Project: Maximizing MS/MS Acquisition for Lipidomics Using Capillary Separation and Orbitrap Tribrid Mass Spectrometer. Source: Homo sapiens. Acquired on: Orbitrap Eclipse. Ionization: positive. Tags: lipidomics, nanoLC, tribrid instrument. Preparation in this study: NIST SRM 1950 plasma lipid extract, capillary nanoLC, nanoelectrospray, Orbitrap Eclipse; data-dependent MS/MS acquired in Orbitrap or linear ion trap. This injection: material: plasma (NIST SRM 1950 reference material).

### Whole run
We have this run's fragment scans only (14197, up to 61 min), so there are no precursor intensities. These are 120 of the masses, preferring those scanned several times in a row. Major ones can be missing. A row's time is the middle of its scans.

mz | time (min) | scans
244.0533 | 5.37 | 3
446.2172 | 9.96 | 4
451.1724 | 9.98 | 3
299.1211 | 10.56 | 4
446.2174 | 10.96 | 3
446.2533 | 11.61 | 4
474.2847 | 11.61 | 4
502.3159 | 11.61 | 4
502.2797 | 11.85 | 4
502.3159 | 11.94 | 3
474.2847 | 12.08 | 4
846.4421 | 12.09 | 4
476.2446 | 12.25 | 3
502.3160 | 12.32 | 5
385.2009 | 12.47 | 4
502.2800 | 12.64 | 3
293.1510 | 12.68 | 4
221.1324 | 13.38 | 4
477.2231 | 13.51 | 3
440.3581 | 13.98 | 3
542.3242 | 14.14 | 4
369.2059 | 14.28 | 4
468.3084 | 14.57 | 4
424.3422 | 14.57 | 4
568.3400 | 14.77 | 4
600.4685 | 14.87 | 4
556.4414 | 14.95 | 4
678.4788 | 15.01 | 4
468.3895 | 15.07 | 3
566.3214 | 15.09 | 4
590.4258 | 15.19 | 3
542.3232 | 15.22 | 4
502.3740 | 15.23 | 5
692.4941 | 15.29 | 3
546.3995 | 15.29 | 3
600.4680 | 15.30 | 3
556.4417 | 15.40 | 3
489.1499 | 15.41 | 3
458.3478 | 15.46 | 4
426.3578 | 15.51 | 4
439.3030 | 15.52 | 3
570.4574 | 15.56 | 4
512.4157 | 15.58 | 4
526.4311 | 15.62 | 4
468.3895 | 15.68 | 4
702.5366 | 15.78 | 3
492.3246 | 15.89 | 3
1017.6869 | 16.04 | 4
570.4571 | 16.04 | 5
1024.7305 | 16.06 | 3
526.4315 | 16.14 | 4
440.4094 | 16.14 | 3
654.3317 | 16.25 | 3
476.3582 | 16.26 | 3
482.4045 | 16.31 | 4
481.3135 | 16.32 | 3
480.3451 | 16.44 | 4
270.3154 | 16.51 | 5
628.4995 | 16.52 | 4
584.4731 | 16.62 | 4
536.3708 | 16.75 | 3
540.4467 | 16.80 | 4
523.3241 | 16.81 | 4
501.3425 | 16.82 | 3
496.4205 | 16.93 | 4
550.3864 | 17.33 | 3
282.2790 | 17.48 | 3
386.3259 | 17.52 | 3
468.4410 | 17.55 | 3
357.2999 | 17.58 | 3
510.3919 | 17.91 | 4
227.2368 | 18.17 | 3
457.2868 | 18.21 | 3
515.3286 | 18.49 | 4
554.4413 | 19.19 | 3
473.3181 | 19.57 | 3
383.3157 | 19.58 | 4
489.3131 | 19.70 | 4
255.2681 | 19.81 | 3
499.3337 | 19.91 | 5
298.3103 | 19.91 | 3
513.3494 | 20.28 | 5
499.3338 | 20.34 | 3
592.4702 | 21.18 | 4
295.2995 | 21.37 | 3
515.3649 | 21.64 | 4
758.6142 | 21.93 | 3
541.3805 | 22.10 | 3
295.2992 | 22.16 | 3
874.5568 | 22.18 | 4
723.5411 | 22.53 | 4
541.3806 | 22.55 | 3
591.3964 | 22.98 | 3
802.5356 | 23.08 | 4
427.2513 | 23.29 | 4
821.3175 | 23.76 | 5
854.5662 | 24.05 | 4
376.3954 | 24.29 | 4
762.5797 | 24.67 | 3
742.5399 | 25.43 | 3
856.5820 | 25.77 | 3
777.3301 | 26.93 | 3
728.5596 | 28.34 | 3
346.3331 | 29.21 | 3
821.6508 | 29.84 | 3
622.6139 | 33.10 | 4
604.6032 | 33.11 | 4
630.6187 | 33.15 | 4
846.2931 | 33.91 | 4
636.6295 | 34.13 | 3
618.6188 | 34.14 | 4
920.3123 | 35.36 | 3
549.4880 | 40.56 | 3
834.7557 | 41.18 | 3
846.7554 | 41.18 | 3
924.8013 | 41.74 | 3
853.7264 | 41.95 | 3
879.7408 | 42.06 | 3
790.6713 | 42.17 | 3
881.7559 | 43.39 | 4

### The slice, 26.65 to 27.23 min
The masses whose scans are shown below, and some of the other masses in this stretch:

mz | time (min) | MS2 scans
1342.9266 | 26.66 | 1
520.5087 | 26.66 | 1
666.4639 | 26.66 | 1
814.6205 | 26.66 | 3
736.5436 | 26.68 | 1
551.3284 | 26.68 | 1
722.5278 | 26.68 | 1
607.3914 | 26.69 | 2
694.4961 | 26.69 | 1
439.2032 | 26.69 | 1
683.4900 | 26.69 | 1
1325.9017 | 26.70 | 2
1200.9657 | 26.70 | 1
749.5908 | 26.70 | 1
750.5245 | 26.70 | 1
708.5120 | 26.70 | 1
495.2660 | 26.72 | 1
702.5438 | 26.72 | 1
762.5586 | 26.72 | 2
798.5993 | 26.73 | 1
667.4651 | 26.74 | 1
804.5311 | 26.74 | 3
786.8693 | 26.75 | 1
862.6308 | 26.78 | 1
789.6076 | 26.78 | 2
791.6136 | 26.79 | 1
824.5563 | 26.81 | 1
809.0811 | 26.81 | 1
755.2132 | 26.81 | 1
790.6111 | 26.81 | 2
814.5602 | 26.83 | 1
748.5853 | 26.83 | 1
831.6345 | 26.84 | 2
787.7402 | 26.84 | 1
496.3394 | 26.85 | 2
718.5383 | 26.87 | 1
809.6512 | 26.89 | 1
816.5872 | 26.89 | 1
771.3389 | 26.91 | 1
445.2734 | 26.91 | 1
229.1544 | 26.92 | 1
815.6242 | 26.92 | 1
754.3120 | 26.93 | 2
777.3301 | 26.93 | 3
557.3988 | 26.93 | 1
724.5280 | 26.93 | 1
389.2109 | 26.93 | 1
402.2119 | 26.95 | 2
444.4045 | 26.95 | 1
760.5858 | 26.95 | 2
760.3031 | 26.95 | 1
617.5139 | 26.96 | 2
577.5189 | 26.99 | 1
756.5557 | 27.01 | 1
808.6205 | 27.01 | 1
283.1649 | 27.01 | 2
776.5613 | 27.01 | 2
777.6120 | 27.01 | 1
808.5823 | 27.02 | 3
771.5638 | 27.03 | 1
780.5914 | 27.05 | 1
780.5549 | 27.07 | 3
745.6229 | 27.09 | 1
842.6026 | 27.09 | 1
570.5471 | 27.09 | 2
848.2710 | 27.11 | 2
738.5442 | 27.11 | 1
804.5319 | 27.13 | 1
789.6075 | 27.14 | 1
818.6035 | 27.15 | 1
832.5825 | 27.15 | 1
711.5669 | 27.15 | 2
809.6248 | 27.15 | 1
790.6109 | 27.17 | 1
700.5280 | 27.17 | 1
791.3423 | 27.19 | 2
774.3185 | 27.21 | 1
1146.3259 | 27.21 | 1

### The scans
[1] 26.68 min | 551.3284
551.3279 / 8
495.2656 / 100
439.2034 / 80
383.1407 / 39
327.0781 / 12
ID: Tentatively bis(2,4-ditert-butylphenyl) phenyl phosphate, CC(C)(C)c1ccc(OP(=O)(Oc2ccccc2)Oc2ccc(C(C)(C)C)cc2C(C)(C)C)c(C(C)(C)C)c1 (C34H47O4P, [M+H]+). (p = 0.55). Likely class: Organic phosphoric acids and derivatives.
Structure candidates for C34H47O4P [M+H]+, most likely first: bis(2,4-ditert-butylphenyl) phenyl phosphate, CC(C)(C)c1ccc(OP(=O)(Oc2ccccc2)Oc2ccc(C(C)(C)C)cc2C(C)(C)C)c(C(C)(C)C)c1: 0.55 | not listed: 0.45
Fragment ions: m/z 327.0781 C18H16O4P+ | m/z 383.1407 C22H24O4P+ | m/z 439.2034 C26H32O4P+ | m/z 495.2656 C30H40O4P+ (C4H8 lost) | m/z 551.3279 C34H48O4P+ (precursor)

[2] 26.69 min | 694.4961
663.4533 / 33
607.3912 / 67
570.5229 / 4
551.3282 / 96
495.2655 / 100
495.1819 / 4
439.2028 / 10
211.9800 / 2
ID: Neutral losses: CH5N to 663.4533. Ranked ion formulas (unconfirmed): C43H69NO4P+ 0.20.

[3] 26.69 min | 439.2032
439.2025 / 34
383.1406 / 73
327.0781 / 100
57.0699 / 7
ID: Tentative composition C26H32O4P+. May be an in-source fragment. (p = 0.78).
Fragment ions: m/z 57.0699 C4H9+ | m/z 327.0781 C18H16O4P+ | m/z 383.1406 C22H24O4P+ (C4H8 lost) | m/z 439.2025 C26H32O4P+ (precursor)

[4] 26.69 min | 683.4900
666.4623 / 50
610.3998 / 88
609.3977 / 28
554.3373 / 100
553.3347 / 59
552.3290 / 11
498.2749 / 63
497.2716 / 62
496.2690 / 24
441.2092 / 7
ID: Neutral losses: NH3 to 666.4623. Ranked ion formulas (unconfirmed): C43H63N4O3+ 0.23.

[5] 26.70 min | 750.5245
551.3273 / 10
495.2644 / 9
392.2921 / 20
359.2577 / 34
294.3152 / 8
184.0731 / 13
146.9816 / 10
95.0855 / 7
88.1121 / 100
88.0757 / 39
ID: By mass alone: 95.0855 C7H11+, 88.1121 C5H14N+, 88.0757 C4H10NO+.

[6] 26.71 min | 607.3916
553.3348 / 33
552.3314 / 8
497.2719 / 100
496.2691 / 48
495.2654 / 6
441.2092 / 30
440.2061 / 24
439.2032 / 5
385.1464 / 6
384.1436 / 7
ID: Tentative composition C38H56O4P+. A better scan would help confirm this. Much of the strong signal is not assigned to this ion.

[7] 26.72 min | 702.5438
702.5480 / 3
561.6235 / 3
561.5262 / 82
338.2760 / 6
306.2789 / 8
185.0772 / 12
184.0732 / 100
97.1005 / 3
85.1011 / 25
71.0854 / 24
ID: The ion is C39H77NO7P+. (p = 0.99). Likely class: Glycerophospholipids.
Fragment ions: m/z 71.0854 C5H11+ | m/z 85.1011 C6H13+ | m/z 184.0732 C5H15NO4P+ | m/z 306.2789 C20H36NO+ | m/z 702.5480 C39H77NO7P+ (precursor)

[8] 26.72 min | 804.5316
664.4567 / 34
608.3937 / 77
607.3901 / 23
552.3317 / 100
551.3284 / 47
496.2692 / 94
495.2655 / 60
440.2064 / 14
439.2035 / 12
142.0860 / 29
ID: By mass alone: 142.0860 C7H12NO2+.

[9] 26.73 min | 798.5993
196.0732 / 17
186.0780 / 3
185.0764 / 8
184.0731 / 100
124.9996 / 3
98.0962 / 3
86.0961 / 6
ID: Tentative composition C45H85NO8P+. (p = 0.89). Likely class: Glycerophospholipids.
Fragment ions: m/z 86.0961 C5H12N+ | m/z 184.0731 C5H15NO4P+ | m/z 196.0732 C6H15NO4P+

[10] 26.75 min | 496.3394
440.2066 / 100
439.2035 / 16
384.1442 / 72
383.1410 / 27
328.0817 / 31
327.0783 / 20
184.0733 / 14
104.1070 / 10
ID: Tentative composition C24H51NO7P+. A better scan would help confirm this. Much of the strong signal is not assigned to this ion.

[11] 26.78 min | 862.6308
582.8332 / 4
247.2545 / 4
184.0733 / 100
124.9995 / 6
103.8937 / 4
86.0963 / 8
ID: Level 3: PC 42:6 | C50H88NO8P | [M+H]+.
Fragment ions: m/z 86.0963 C5H12N+ | m/z 124.9995 C2H6O4P+ | m/z 184.0733 C5H15NO4P+

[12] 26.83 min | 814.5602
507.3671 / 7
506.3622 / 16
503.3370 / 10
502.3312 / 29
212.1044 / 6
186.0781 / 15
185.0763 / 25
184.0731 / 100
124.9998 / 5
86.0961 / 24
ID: C44H81NO10P+; most likely C44H80NO10P as [M+H]+. No structure assigned. (p = 0.74). Likely class: Glycerophospholipids.
Fragment ions: m/z 86.0961 C5H12N+ | m/z 124.9998 C2H6O4P+ | m/z 184.0731 C5H15NO4P+ | m/z 212.1044 C7H19NO4P+

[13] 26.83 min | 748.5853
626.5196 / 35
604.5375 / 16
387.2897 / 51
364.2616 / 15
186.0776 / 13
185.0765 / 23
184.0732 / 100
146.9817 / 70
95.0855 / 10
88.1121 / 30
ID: C41H83NO8P+; most likely C41H82NO8P as [M+H]+. No structure assigned. (p = 0.76).
Fragment ions: m/z 88.1121 C5H14N+ | m/z 95.0855 C7H11+ | m/z 184.0732 C5H15NO4P+ | m/z 364.2616 C25H34NO+ | m/z 387.2897 C25H39O3+

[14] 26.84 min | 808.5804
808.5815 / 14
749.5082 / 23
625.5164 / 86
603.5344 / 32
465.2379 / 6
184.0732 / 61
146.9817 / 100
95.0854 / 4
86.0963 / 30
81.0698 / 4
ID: C44H84NNaO8P+; most likely C44H84NO8P as [M+Na]+. No structure assigned. (p = 0.72). Likely class: Glycerophospholipids.
Fragment ions: m/z 86.0963 C5H12N+ | m/z 95.0854 C7H11+ | m/z 146.9817 C2H5NaO4P+ | m/z 465.2379 C23H39NaO6P+ | m/z 603.5344 C39H71O4+ | m/z 749.5082 C41H75NaO8P+ (C3H9N lost) | m/z 808.5815 C44H84NNaO8P+ (precursor)

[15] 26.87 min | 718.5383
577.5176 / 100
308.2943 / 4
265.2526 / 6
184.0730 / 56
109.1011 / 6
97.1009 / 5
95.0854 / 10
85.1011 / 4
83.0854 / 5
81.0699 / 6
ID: The ion is C39H77NO8P+. (p = 1.00). Likely class: Glycerophospholipids.
Fragment ions: m/z 81.0699 C6H9+ | m/z 83.0854 C6H11+ | m/z 95.0854 C7H11+ | m/z 97.1009 C7H13+ | m/z 109.1011 C8H13+ | m/z 184.0730 C5H15NO4P+ | m/z 265.2526 C18H33O+ | m/z 577.5176 C37H69O4+

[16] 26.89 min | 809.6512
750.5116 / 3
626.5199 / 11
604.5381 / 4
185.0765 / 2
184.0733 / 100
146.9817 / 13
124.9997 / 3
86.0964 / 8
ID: Tentatively the lipid SM 42:4;O2 (C47H89N2O6P, [M+H]+). This ion alone may not settle the call. (p = 0.68).
Fragment ions: m/z 86.0964 C5H12N+ | m/z 184.0733 C5H15NO4P+

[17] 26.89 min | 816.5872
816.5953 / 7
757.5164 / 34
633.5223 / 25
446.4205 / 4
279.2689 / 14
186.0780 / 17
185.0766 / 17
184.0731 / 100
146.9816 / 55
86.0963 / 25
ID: Tentative composition C46H84NNaO7P+. (p = 0.73). Likely class: Glycerophospholipids.
Fragment ions: m/z 86.0963 C5H12N+ | m/z 146.9816 C2H5NaO4P+

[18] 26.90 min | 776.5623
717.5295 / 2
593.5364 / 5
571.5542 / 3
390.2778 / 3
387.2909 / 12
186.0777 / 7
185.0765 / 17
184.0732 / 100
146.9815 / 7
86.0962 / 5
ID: Tentative composition C45H79NO7P+. A better scan would help confirm this. (p = 0.69).
Fragment ions: m/z 86.0962 C5H12N+ | m/z 184.0732 C5H15NO4P+ | m/z 387.2909 C28H37N+•

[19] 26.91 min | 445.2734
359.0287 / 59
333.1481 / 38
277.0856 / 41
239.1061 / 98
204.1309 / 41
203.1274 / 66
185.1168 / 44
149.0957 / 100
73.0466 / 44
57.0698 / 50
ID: By mass alone: 149.0957 C10H13O+, 57.0698 C4H9+. Ranked ion formulas (unconfirmed): C22H41N2O5S+ 0.11.

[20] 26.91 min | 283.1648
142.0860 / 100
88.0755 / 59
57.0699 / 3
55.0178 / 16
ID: Tentative composition C14H23N2O4+. (p = 0.74).
Fragment ions: m/z 55.0178 C3H3O+ | m/z 88.0755 C4H10NO+ | m/z 142.0860 C7H12NO2+

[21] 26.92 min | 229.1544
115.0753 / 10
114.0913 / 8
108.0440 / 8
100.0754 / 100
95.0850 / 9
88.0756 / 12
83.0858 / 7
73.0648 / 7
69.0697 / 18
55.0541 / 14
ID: Tentative composition C11H21N2O3+. (p = 0.81).
Fragment ions: m/z 55.0541 C4H7+ | m/z 69.0697 C5H9+ | m/z 73.0648 C4H9O+ | m/z 83.0858 C6H11+ | m/z 88.0756 C4H10NO+ | m/z 95.0850 C7H11+ | m/z 100.0754 C5H10NO+ | m/z 108.0440 C6H6NO+ | m/z 114.0913 C6H12NO+ | m/z 115.0753 C6H11O2+

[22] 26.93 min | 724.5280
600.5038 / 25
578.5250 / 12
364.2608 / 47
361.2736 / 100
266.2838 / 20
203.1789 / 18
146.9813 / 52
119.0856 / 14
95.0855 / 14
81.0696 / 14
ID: C41H75NO7P+; most likely C41H74NO7P as [M+H]+. No structure assigned. (p = 0.98). Likely class: Glycerophospholipids.
Fragment ions: m/z 81.0696 C6H9+ | m/z 95.0855 C7H11+ | m/z 119.0856 C9H11+ | m/z 203.1789 C15H23+ | m/z 266.2838 C18H36N+ | m/z 361.2736 C23H37O3+ | m/z 364.2608 C18H39NO4P+

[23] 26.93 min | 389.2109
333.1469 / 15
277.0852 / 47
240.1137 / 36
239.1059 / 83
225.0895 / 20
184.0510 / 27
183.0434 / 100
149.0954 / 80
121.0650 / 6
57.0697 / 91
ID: Precursor ion composition C26H29O3+; no structure assigned.
Fragment ions: m/z 57.0697 C4H9+ | m/z 121.0650 C8H9O+ | m/z 149.0954 C10H13O+ | m/z 183.0434 C12H7O2+ | m/z 184.0510 C12H8O2+• | m/z 225.0895 C15H13O2+ | m/z 239.1059 C16H15O2+ | m/z 240.1137 C16H16O2+• | m/z 277.0852 C18H13O3+ | m/z 333.1469 C22H21O3+ (C4H8 lost)

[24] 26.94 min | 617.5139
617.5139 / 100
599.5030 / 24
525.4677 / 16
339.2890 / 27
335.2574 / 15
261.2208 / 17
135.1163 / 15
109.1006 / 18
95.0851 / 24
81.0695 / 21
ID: Tentative composition C39H69O5+. (p = 0.70).
Fragment ions: m/z 81.0695 C6H9+ | m/z 95.0851 C7H11+ | m/z 109.1006 C8H13+ | m/z 135.1163 C10H15+ | m/z 261.2208 C18H29O+ | m/z 335.2574 C21H35O3+ | m/z 339.2890 C21H39O3+ | m/z 599.5030 C39H67O4+ (H2O lost) | m/z 617.5139 C39H69O5+ (precursor)

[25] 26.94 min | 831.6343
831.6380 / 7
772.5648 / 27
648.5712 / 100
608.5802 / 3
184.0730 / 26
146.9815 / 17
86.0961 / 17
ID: C47H89N2NaO6P+; most likely C47H89N2O6P as [M+Na]+. No structure assigned. (p = 0.97). Likely class: Sphingolipids.
Fragment ions: m/z 86.0961 C5H12N+ | m/z 146.9815 C2H5NaO4P+ | m/z 831.6380 C47H89N2NaO6P+ (precursor)

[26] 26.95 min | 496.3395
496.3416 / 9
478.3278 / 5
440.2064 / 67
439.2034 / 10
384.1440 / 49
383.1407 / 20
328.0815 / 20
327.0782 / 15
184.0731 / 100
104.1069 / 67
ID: [M+H]+ of LPC 16:0, C24H50NO7P (rule-based lipid annotation). The spectrum gives chain length, not branching or attachment site.
Fragment ions: m/z 104.1069 C5H14NO+ | m/z 184.0731 C5H15NO4P+ | m/z 478.3278 C24H49NO6P+ (H2O lost) | m/z 496.3416 C24H51NO7P+ (precursor)

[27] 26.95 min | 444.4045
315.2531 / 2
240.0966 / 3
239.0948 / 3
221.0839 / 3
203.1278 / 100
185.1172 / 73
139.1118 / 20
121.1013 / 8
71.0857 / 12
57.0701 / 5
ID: C26H54NO4+; most likely C26H50O4 as [M+NH4]+. No structure assigned. (p = 0.96). Likely class: Fatty Acyls.
Structure candidates for C26H50O4 [M+NH4]+, most likely first: bis (2ethylhexyl) sebacate, CCCCC(CC)COC(=O)CCCCCCCCC(=O)OCC(CC)CCCC: 0.22 | Dioctyl sebacate, CCCCCCCCOC(=O)CCCCCCCCC(=O)OCCCCCCCC: 0.08 | not listed: 0.70
Fragment ions: m/z 57.0701 C4H9+ | m/z 71.0857 C5H11+ | m/z 121.1013 C9H13+ | m/z 139.1118 C9H15O+ | m/z 185.1172 C10H17O3+ | m/z 203.1278 C10H19O4+

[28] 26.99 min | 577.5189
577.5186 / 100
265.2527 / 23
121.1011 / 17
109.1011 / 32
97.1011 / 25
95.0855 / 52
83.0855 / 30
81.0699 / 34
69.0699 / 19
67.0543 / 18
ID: C37H69O4+; most likely C37H70O5 as [M+H-H2O]+. No structure assigned. (p = 0.97). Likely class: Glycerolipids.
Fragment ions: m/z 67.0543 C5H7+ | m/z 69.0699 C5H9+ | m/z 81.0699 C6H9+ | m/z 83.0855 C6H11+ | m/z 95.0855 C7H11+ | m/z 97.1011 C7H13+ | m/z 109.1011 C8H13+ | m/z 121.1011 C9H13+ | m/z 265.2527 C18H33O+ | m/z 577.5186 C37H69O4+ (precursor)

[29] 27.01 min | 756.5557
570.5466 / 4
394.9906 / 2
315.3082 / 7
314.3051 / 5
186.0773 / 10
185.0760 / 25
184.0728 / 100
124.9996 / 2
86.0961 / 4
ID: PC 34:3, C42H78NO8P, [M+H]+; phosphatidylcholine by its class-specific fragments.
Fragment ions: m/z 184.0728 C5H15NO4P+ | m/z 314.3051 C19H40NO2+

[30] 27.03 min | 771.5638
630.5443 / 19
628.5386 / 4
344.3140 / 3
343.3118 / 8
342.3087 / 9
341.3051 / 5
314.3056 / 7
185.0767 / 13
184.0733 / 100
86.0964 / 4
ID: Tentative composition C42H80N2O8P+. (p = 0.79).
Fragment ions: m/z 184.0733 C5H15NO4P+ | m/z 314.3056 C19H40NO2+ | m/z 341.3051 C21H41O3+ | m/z 630.5443 C40H72NO4+

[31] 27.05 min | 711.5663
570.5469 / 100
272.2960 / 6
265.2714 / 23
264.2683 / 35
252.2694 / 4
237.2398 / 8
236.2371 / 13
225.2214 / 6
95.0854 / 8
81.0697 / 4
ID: Neutral losses: C2H8NO4P to 570.5469. By mass alone: 95.0854 C7H11+.

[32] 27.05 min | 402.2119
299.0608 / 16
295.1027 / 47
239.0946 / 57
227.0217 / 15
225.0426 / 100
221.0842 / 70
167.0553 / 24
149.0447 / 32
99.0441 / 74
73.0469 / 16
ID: Likely siloxane background ion. (p = 0.95)

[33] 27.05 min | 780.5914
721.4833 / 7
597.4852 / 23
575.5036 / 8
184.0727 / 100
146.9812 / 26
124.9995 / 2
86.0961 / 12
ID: Tentative composition C45H83NO7P+.
Fragment ions: m/z 86.0961 C5H12N+ | m/z 184.0727 C5H15NO4P+ | m/z 575.5036 C37H67O4+

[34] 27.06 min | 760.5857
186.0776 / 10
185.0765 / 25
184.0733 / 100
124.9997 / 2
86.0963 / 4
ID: Level 3: PC 34:1 | C42H82NO8P | [M+H]+.
Fragment ions: m/z 184.0733 C5H15NO4P+

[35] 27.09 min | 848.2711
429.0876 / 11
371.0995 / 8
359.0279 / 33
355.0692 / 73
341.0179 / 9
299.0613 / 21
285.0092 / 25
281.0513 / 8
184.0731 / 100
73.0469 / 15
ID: Likely siloxane background ion. (p = 0.95)

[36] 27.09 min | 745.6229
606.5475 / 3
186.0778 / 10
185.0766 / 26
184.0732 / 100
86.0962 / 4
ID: Fragments are those of a sphingomyelin. Mass fits SM 37:1;O2, C42H85N2O6P, as [M+H]+.
Fragment ions: m/z 184.0732 C5H15NO4P+

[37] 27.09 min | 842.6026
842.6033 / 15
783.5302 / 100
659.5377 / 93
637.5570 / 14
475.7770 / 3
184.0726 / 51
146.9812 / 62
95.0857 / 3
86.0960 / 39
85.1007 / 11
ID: C48H86NNaO7P+; most likely C48H86NO7P as [M+Na]+. No structure assigned. (p = 0.89). Likely class: Glycerophospholipids.
Fragment ions: m/z 85.1007 C6H13+ | m/z 86.0960 C5H12N+ | m/z 146.9812 C2H5NaO4P+ | m/z 637.5570 C46H71N+• | m/z 783.5302 C45H77NaO7P+ (C3H9N lost) | m/z 842.6033 C48H86NNaO7P+ (precursor)

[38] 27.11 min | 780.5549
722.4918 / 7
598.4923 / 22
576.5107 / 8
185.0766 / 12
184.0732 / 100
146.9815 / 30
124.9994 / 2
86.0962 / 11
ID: C44H79NO8P+; most likely C44H78NO8P as [M+H]+. No structure assigned. (p = 0.94). Likely class: Glycerophospholipids.
Fragment ions: m/z 86.0962 C5H12N+ | m/z 184.0732 C5H15NO4P+ | m/z 598.4923 C35H69NO4P+

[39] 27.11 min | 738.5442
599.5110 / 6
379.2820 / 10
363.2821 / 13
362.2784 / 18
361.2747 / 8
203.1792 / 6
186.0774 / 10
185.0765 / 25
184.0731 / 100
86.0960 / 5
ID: Level 3: PC O-34:5 | C42H76NO7P | [M+H]+. Sum composition; the individual chains are not resolved.
Fragment ions: m/z 86.0960 C5H12N+ | m/z 184.0731 C5H15NO4P+ | m/z 203.1792 C15H23+ | m/z 379.2820 C23H39O4+

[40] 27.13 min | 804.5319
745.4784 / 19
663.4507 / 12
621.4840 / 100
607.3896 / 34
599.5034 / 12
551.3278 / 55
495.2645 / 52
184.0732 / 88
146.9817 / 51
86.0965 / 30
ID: By mass alone: 86.0965 C5H12N+.

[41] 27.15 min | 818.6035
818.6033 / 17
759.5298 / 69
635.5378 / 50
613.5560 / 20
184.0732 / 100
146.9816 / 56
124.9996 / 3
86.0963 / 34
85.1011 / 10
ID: The ion is C46H86NNaO7P+. (p = 0.99). Likely class: Glycerophospholipids.
Fragment ions: m/z 85.1011 C6H13+ | m/z 86.0963 C5H12N+ | m/z 146.9816 C2H5NaO4P+ | m/z 759.5298 C43H77NaO7P+ (C3H9N lost) | m/z 818.6033 C46H86NNaO7P+ (precursor)

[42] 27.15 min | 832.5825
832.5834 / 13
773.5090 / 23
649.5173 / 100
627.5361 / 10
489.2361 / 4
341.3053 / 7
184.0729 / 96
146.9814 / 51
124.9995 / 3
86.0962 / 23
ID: The ion is C46H84NNaO8P+. (p = 0.97). Likely class: Glycerophospholipids.
Fragment ions: m/z 86.0962 C5H12N+ | m/z 146.9814 C2H5NaO4P+ | m/z 341.3053 C21H41O3+ | m/z 627.5361 C44H69NO+• | m/z 649.5173 C43H69O4+ | m/z 773.5090 C43H75NaO8P+ (C3H9N lost) | m/z 832.5834 C46H84NNaO8P+ (precursor)

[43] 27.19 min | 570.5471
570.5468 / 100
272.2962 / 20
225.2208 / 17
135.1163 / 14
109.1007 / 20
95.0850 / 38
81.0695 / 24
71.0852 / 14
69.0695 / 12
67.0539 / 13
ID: Ranked ion formulas (unconfirmed): C35H72NO4+ 0.59. If C35H72NO4+: peaks explained: 225.2208 C15H29O+, 135.1163 C10H15+, 109.1007 C8H13+, 95.0850 C7H11+, 81.0695 C6H9+, 71.0852 C5H11+, 69.0695 C5H9+, 67.0539 C5H7+.

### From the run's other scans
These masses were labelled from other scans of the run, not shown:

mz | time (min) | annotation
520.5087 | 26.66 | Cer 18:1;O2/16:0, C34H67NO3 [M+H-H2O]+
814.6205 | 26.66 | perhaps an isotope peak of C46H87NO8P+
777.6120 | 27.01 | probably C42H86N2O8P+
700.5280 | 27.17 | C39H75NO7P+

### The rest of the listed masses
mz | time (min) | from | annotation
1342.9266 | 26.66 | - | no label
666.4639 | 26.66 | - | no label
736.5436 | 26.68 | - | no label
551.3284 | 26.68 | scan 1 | tentatively bis(2,4-ditert-butylphenyl) phenyl phosphate, C34H47O4P [M+H]+, usually a lab contaminant
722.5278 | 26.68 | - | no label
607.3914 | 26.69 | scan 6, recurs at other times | tentatively C38H56O4P+ (the spectrum may be mixed) (perhaps background, or a peak's tail)
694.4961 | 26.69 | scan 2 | no label
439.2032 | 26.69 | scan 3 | tentatively C26H32O4P+
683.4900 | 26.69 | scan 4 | no label
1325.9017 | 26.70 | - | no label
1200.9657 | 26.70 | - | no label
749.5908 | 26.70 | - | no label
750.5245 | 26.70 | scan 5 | no label
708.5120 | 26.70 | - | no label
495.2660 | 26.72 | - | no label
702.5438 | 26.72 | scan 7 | C39H77NO7P+
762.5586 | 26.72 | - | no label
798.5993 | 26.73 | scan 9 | tentatively C45H85NO8P+
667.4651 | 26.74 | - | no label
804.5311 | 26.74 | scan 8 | no label
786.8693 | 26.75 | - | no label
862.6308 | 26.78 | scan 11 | PC 42:6, C50H88NO8P [M+H]+
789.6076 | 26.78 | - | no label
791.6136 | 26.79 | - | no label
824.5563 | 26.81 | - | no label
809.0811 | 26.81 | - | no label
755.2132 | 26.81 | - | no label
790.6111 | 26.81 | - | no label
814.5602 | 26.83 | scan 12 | probably C44H80NO10P [M+H]+
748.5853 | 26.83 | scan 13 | probably C41H82NO8P [M+H]+
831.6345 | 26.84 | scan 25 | probably C47H89N2O6P [M+Na]+
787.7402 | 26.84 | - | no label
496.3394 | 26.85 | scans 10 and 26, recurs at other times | LPC 16:0, C24H50NO7P [M+H]+ (perhaps background, or a peak's tail)
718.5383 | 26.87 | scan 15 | C39H77NO8P+
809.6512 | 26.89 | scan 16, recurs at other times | tentatively SM 42:4;O2, C47H89N2O6P [M+H]+ (perhaps background, or a peak's tail)
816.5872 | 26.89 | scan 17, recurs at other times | tentatively C46H84NNaO7P+ (perhaps background, or a peak's tail)
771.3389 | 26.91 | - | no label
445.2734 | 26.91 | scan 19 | no label
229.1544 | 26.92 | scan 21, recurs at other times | tentatively C11H21N2O3+ (perhaps background, or a peak's tail)
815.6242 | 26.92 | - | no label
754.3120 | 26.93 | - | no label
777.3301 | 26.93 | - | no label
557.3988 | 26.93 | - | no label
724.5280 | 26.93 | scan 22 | probably C41H74NO7P [M+H]+
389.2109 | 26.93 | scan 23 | C26H29O3+
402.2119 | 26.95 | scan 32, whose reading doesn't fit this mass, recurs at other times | no label (perhaps background, or a peak's tail)
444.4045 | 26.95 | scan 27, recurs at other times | probably C26H50O4 [M+NH4]+ (perhaps background, or a peak's tail)
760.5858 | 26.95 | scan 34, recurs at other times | PC 34:1, C42H82NO8P [M+H]+ (perhaps background, or a peak's tail)
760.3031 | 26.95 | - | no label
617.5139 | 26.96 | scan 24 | tentatively C39H69O5+
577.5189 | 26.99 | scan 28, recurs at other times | probably C37H70O5 [M+H-H2O]+ (perhaps background, or a peak's tail)
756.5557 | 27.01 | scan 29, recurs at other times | PC 34:3, C42H78NO8P [M+H]+ (perhaps background, or a peak's tail)
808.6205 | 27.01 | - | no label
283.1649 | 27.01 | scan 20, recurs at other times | tentatively C14H23N2O4+ (perhaps background, or a peak's tail)
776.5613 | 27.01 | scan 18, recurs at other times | tentatively C45H79NO7P+ (perhaps background, or a peak's tail)
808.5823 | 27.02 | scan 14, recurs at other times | probably C44H84NO8P [M+Na]+ (perhaps background, or a peak's tail)
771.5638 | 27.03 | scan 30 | tentatively C42H80N2O8P+
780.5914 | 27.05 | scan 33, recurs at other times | tentatively C45H83NO7P+ (perhaps background, or a peak's tail)
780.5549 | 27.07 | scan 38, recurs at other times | probably C44H78NO8P [M+H]+ (perhaps background, or a peak's tail)
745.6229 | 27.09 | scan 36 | SM 37:1;O2, C42H85N2O6P [M+H]+
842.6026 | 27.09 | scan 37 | probably C48H86NO7P [M+Na]+
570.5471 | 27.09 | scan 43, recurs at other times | no label (perhaps background, or a peak's tail)
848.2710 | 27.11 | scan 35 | probably a siloxane background ion
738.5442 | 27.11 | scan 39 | PC O-34:5, C42H76NO7P [M+H]+
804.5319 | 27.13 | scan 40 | no label
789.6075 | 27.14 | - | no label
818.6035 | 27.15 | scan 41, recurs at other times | C46H86NNaO7P+ (perhaps background, or a peak's tail)
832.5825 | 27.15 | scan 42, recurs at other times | C46H84NNaO8P+ (perhaps background, or a peak's tail)
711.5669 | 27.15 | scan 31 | no label
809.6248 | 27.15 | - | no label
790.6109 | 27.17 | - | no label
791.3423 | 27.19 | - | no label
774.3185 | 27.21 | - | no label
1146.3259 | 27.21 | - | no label